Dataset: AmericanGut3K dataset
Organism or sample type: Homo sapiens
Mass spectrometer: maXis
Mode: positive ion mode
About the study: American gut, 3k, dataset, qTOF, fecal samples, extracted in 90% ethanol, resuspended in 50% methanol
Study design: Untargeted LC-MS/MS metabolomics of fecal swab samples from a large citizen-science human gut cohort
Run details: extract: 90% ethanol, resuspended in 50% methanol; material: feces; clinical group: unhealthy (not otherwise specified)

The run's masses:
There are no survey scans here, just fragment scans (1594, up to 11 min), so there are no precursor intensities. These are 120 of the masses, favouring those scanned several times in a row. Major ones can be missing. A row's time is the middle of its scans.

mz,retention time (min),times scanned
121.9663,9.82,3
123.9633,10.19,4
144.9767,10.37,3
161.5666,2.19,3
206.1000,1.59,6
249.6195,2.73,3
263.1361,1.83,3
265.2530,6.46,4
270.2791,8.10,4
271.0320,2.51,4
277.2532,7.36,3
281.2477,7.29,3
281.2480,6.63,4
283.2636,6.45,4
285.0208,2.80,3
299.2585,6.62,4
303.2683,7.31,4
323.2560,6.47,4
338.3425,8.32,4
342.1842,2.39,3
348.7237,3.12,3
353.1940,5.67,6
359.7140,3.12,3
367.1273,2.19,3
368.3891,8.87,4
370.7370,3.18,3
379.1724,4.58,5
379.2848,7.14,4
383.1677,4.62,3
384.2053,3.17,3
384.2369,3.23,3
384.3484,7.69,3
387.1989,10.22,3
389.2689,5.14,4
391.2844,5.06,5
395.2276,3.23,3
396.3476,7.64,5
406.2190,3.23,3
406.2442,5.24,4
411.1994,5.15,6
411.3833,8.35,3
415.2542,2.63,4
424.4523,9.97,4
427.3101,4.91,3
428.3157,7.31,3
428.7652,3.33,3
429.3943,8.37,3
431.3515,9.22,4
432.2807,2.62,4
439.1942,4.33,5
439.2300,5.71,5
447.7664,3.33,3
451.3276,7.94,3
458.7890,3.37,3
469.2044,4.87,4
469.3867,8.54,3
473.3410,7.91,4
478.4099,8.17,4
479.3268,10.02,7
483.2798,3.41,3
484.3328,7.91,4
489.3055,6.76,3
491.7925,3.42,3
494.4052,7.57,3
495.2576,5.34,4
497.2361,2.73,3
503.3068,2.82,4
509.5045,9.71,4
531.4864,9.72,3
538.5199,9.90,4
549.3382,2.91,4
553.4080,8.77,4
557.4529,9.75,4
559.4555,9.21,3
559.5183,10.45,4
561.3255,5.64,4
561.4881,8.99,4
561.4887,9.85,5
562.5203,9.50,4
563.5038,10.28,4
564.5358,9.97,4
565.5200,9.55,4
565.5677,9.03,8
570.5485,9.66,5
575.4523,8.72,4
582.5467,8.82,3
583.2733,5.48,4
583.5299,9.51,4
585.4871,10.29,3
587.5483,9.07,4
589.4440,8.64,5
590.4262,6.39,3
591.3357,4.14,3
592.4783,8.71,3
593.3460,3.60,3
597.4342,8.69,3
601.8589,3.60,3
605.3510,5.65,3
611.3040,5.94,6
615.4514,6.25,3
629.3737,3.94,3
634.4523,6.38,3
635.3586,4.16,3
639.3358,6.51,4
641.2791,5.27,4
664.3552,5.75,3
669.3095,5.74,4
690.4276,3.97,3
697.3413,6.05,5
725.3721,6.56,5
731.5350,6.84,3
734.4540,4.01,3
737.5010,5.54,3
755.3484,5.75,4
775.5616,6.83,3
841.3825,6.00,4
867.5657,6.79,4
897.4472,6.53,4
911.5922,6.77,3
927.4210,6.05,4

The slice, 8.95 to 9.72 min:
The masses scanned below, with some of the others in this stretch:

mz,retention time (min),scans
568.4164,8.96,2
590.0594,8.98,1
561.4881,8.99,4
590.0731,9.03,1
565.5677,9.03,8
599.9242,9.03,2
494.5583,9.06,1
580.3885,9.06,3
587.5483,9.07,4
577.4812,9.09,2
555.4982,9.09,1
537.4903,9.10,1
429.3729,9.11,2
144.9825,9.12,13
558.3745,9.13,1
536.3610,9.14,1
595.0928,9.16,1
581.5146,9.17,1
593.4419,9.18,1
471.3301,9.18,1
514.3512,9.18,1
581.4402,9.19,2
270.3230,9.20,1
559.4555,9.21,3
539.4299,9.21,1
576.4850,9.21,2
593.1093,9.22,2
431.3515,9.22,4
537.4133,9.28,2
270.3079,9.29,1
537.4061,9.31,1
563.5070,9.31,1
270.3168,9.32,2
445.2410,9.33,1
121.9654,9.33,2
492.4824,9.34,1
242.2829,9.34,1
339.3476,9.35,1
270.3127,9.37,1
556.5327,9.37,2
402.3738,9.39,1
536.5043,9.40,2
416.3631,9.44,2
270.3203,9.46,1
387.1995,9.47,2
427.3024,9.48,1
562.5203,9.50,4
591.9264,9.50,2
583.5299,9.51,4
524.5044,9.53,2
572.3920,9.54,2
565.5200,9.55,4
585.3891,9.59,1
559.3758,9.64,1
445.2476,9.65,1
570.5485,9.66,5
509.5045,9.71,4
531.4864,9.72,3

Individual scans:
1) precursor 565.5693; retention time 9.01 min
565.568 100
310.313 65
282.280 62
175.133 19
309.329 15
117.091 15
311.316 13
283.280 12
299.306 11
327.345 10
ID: [M+H]+ of C36H72N2O2; probably N-[2-(hexadecanoylamino)ethyl]octadecanamide, CCCCCCCCCCCCCCCCCC(=O)NCCNC(=O)CCCCCCCCCCCCCCC or a near isomer. Estimated probability 0.77.

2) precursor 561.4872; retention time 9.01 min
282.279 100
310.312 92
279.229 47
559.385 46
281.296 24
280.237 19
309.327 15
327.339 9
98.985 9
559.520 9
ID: Tentative composition C36H65O4+. This scan alone may not settle the call. Much of the strong signal is not assigned to this ion.

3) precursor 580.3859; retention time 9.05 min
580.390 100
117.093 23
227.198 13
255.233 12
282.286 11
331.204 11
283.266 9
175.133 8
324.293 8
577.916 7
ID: No annotation.

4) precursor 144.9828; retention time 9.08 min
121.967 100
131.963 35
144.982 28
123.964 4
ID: Reads as inorganic or metal-containing ion. Estimated probability 0.80.

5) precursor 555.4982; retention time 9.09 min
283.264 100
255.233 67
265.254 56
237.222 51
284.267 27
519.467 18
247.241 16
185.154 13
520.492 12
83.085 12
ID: Assigned product ions: 283.264 C18H35O2+, 265.254 C18H33O+, 255.233 C16H31O2+, 237.222 C16H29O+. Tentatively 11-(11-hydroxyhexadecanoyloxy)octadecanoic acid, CCCCCCCC(CCCCCCCCCC(=O)O)OC(=O)CCCCCCCCCC(O)CCCCC or a related isomer (C34H66O5, [M+H]+). Estimated probability 0.52.

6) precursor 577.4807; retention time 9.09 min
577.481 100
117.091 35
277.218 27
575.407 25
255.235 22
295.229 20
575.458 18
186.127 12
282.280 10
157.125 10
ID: Elutes with scan 5, and the two masses fit one molecule, C34H66O5, as [M+H]+ there and [M+Na]+ here. So this ion is probably C34H66NaO5+.

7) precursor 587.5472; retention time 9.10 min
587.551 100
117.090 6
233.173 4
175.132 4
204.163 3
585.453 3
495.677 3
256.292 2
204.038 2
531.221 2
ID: Appears at about the same time as scan 1, and the two masses fit one molecule, C36H72N2O2, as [M+H]+ there and [M+Na]+ here. So this ion is probably C36H72N2NaO2+.

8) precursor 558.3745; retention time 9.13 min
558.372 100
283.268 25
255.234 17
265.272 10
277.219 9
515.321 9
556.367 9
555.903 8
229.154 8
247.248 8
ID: No confident match or formula.

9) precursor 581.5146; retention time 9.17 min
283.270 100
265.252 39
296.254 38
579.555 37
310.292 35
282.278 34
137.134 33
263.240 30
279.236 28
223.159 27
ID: Tentative composition C36H69O5+. This scan alone may not settle the call.

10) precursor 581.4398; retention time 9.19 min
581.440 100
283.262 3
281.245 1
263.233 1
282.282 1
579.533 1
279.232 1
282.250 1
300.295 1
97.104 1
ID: Tentative composition C32H62NaO7+. This scan alone may not settle the call.

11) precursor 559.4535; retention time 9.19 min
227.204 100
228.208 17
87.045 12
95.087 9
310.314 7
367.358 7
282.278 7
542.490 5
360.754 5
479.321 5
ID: Composition C32H63O7+; not identified further. This scan alone may not settle the call. Much of the strong signal is not assigned to this ion.

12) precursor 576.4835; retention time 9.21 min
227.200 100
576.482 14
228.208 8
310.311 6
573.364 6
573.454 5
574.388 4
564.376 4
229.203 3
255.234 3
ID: Assigned ions: 310.311 C20H40NO+, 227.200 C14H27O2+. Tentative composition C32H66NO7+. Estimated probability 0.59.

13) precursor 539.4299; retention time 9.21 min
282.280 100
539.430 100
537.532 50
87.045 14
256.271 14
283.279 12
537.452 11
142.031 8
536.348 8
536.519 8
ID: Tentative composition C30H60NaO6+. Another ion of the same compound would help confirm this. Much of the strong signal is not assigned to this ion.

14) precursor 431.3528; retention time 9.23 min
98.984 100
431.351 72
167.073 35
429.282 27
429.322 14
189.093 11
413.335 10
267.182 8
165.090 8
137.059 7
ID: Tentative composition C28H47O3+. This scan alone may not settle the call. Much of the strong signal is not assigned to this ion.

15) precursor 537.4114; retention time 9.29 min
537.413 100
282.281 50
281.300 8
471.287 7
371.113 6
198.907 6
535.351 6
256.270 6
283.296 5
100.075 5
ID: Tentative composition C30H58NaO6+. Another ion of the same compound would help confirm this.

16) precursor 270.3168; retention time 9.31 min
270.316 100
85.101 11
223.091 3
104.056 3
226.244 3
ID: Tentative composition C18H40N+. Estimated probability 0.54.

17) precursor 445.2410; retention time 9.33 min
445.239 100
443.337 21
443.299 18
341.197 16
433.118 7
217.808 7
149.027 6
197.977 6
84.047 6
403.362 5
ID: Unassigned.

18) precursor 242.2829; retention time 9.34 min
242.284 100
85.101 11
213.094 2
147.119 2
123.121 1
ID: Tentative composition C16H36N+. Estimated probability 0.76.

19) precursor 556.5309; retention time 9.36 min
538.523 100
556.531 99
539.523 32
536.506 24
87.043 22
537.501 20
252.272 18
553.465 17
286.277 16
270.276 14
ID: Precursor loses H2O to 538.523. Composition C34H70NO4+; not identified further.

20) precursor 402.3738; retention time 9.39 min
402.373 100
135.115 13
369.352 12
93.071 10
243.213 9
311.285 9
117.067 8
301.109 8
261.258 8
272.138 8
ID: Tentative composition C27H48NO+. This scan alone may not settle the call.

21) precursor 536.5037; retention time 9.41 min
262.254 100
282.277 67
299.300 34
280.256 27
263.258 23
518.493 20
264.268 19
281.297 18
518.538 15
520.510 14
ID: Precursor loses H2O to 518.493. Fragment formulas: 518.493 C34H64NO2+, 264.268 C18H34N+, 262.254 C18H32N+. Likely formula C34H65NO3 ([M+H]+, ion C34H66NO3+).

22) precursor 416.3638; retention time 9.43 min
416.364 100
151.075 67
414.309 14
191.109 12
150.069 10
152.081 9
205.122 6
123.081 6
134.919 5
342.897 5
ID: Fragments with one fitting formula: 123.081 C8H11O+. Tentative formulas, best first: C26H46N3O+, score 0.20.

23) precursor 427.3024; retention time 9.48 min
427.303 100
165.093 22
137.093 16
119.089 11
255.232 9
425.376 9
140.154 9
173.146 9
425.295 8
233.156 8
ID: Tentative composition C22H44NaO6+. This scan alone may not settle the call.

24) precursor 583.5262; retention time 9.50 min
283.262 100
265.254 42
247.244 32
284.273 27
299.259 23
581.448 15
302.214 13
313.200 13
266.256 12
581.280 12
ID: Likely formula C36H70O5 ([M+H]+, ion C36H71O5+). This scan alone may not settle the call. Estimated probability 0.86.
Chance of each structure for C36H70O5 [M+H]+:
  12-(7-hydroxyoctadecanoyloxy)octadecanoic acid, CCCCCCCCCCCC(O)CCCCCC(=O)OC(CCCCCC)CCCCCCCCCCC(=O)O 24%
  12-(12-hydroxyoctadecanoyloxy)octadecanoic acid, CCCCCCC(O)CCCCCCCCCCC(=O)OC(CCCCCC)CCCCCCCCCCC(=O)O 17%
  none of these 59%

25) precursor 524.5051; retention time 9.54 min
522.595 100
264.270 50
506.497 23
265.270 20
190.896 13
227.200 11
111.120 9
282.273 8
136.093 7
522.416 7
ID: Precursor loses H2O to 506.497. Fragments: 264.270 C18H34N+, 227.200 C14H27O2+. Tentative composition C33H66NO3+. Much of the strong signal is not assigned to this ion.

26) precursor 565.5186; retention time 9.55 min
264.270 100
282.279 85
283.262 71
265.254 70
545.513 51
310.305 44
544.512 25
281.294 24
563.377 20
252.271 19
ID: Peaks explained: 283.262 C18H35O2+, 265.254 C18H33O+. Tentative composition C36H69O4+. Much of the strong signal is not assigned to this ion.

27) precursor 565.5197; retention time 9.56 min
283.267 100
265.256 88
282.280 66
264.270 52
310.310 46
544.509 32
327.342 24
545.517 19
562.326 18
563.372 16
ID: Composition C36H69O4+; not identified further. Much of the strong signal is not assigned to this ion.

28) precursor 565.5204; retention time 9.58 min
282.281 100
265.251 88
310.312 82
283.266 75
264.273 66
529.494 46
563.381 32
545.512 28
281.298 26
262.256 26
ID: Composition C36H69O4+; not identified further. This scan alone may not settle the call. Much of the strong signal is not assigned to this ion.

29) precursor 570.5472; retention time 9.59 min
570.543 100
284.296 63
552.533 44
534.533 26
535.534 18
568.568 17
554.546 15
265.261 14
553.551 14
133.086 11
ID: Peaks explained: 552.533 C35H70NO3+, 284.296 C18H38NO+. Likely the lipid Cer 35:0;O3 (C35H71NO4, [M+H]+).

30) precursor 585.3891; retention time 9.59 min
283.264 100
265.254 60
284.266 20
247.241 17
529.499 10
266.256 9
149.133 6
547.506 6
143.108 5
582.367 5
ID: Fragments with one fitting formula: 149.133 C11H17+, 143.108 C8H15O2+.

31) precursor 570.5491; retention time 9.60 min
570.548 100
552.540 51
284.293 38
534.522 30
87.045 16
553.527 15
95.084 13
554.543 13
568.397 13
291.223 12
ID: Precursor loses H2O to 552.540. Composition C35H72NO4+; not identified further. This scan alone may not settle the call.

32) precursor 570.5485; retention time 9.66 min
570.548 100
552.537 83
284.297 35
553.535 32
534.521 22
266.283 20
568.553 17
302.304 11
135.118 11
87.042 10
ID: Precursor loses H2O to 552.537. Likely formula C35H71NO4 ([M+H]+, ion C35H72NO4+). Estimated probability 0.91. Class: Sphingolipids. This scan alone may not settle the call.

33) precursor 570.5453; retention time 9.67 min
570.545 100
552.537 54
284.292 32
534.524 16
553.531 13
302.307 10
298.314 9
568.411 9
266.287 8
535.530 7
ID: Precursor loses H2O to 552.537, 2 H2O to 534.524. Peaks explained: 552.537 C35H70NO3+, 534.524 C35H68NO2+, 302.307 C18H40NO2+. Likely formula C35H71NO4 ([M+H]+, ion C35H72NO4+). Estimated probability 0.84. Class: Sphingolipids.

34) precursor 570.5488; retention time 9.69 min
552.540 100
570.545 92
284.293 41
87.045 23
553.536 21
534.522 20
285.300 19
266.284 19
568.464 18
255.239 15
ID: Precursor loses H2O to 552.540. Assigned product ions: 552.540 C35H70NO3+, 534.522 C35H68NO2+, 266.284 C18H36N+, 87.045 C4H7O2+. Tentative composition C35H72NO4+. Estimated probability 0.59.

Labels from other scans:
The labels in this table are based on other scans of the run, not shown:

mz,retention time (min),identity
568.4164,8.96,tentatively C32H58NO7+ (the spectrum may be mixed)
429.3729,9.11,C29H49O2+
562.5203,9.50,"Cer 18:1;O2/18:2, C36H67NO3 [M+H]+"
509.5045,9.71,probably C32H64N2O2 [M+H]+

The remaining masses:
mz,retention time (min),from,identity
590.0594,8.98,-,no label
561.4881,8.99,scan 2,tentatively C36H65O4+ (the spectrum may be mixed)
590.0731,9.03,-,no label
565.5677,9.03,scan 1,"likely N-[2-(hexadecanoylamino)ethyl]octadecanamide or an isomer, C36H72N2O2 [M+H]+, usually a lab contaminant"
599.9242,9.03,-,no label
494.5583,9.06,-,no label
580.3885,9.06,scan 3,no label
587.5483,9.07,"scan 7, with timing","probably [M+Na]+ of the molecule that gives 565.5677 (likely N-[2-(hexadecanoylamino)ethyl]octadecanamide or an isomer), usually a lab contaminant"
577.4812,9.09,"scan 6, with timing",probably [M+Na]+ of the molecule that gives 555.4982 (C34H66O5)
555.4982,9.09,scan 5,"tentatively 11-(11-hydroxyhexadecanoyloxy)octadecanoic acid or an isomer, C34H66O5 [M+H]+"
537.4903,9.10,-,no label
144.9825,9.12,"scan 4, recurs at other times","probably an inorganic or metal-containing ion (perhaps background, or a peak's tail)"
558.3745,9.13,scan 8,no label
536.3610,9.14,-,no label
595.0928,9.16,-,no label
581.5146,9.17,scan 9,tentatively C36H69O5+
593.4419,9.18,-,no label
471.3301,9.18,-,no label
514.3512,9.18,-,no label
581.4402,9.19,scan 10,tentatively C32H62NaO7+
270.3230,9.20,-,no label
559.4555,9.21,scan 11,probably C32H63O7+ (the spectrum may be mixed)
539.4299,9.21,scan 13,tentatively C30H60NaO6+ (the spectrum may be mixed)
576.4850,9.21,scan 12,tentatively C32H66NO7+
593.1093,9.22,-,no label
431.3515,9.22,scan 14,tentatively C28H47O3+ (the spectrum may be mixed)
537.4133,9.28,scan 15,tentatively C30H58NaO6+
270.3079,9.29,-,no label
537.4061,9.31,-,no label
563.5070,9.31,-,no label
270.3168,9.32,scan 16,tentatively C18H40N+
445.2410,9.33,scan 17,no label
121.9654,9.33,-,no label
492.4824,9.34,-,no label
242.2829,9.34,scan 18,tentatively C16H36N+
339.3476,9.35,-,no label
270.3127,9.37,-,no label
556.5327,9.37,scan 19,probably C34H70NO4+
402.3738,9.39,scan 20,tentatively C27H48NO+
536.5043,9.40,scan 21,probably C34H65NO3 [M+H]+
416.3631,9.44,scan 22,no label
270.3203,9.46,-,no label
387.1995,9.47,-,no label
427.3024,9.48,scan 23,tentatively C22H44NaO6+
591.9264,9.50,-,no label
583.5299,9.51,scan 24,probably C36H70O5 [M+H]+
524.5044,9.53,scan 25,tentatively C33H66NO3+ (the spectrum may be mixed)
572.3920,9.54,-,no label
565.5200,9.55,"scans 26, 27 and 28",tentatively C36H69O4+ (the spectrum may be mixed)
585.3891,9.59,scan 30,no label
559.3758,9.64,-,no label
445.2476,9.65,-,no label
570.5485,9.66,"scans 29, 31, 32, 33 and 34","likely Cer 35:0;O3, C35H71NO4 [M+H]+"
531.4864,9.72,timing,probably [M+Na]+ of the molecule that gives 509.5045 (C32H64N2O2)

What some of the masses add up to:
- At 9.03 min, 2 masses probably come from one molecule, likely N-[2-(hexadecanoylamino)ethyl]octadecanamide or an isomer (C36H72N2O2), usually a lab contaminant: 565.5677 [M+H]+ and 587.5483 [M+Na]+.
- At 9.09 min, 2 masses probably come from one molecule, tentatively 11-(11-hydroxyhexadecanoyloxy)octadecanoic acid or an isomer (C34H66O5): 555.4982 [M+H]+ and 577.4812 [M+Na]+.
- At 9.71 min, 2 masses probably come from one molecule, C32H64N2O2: 509.5045 [M+H]+ and 531.4864 [M+Na]+.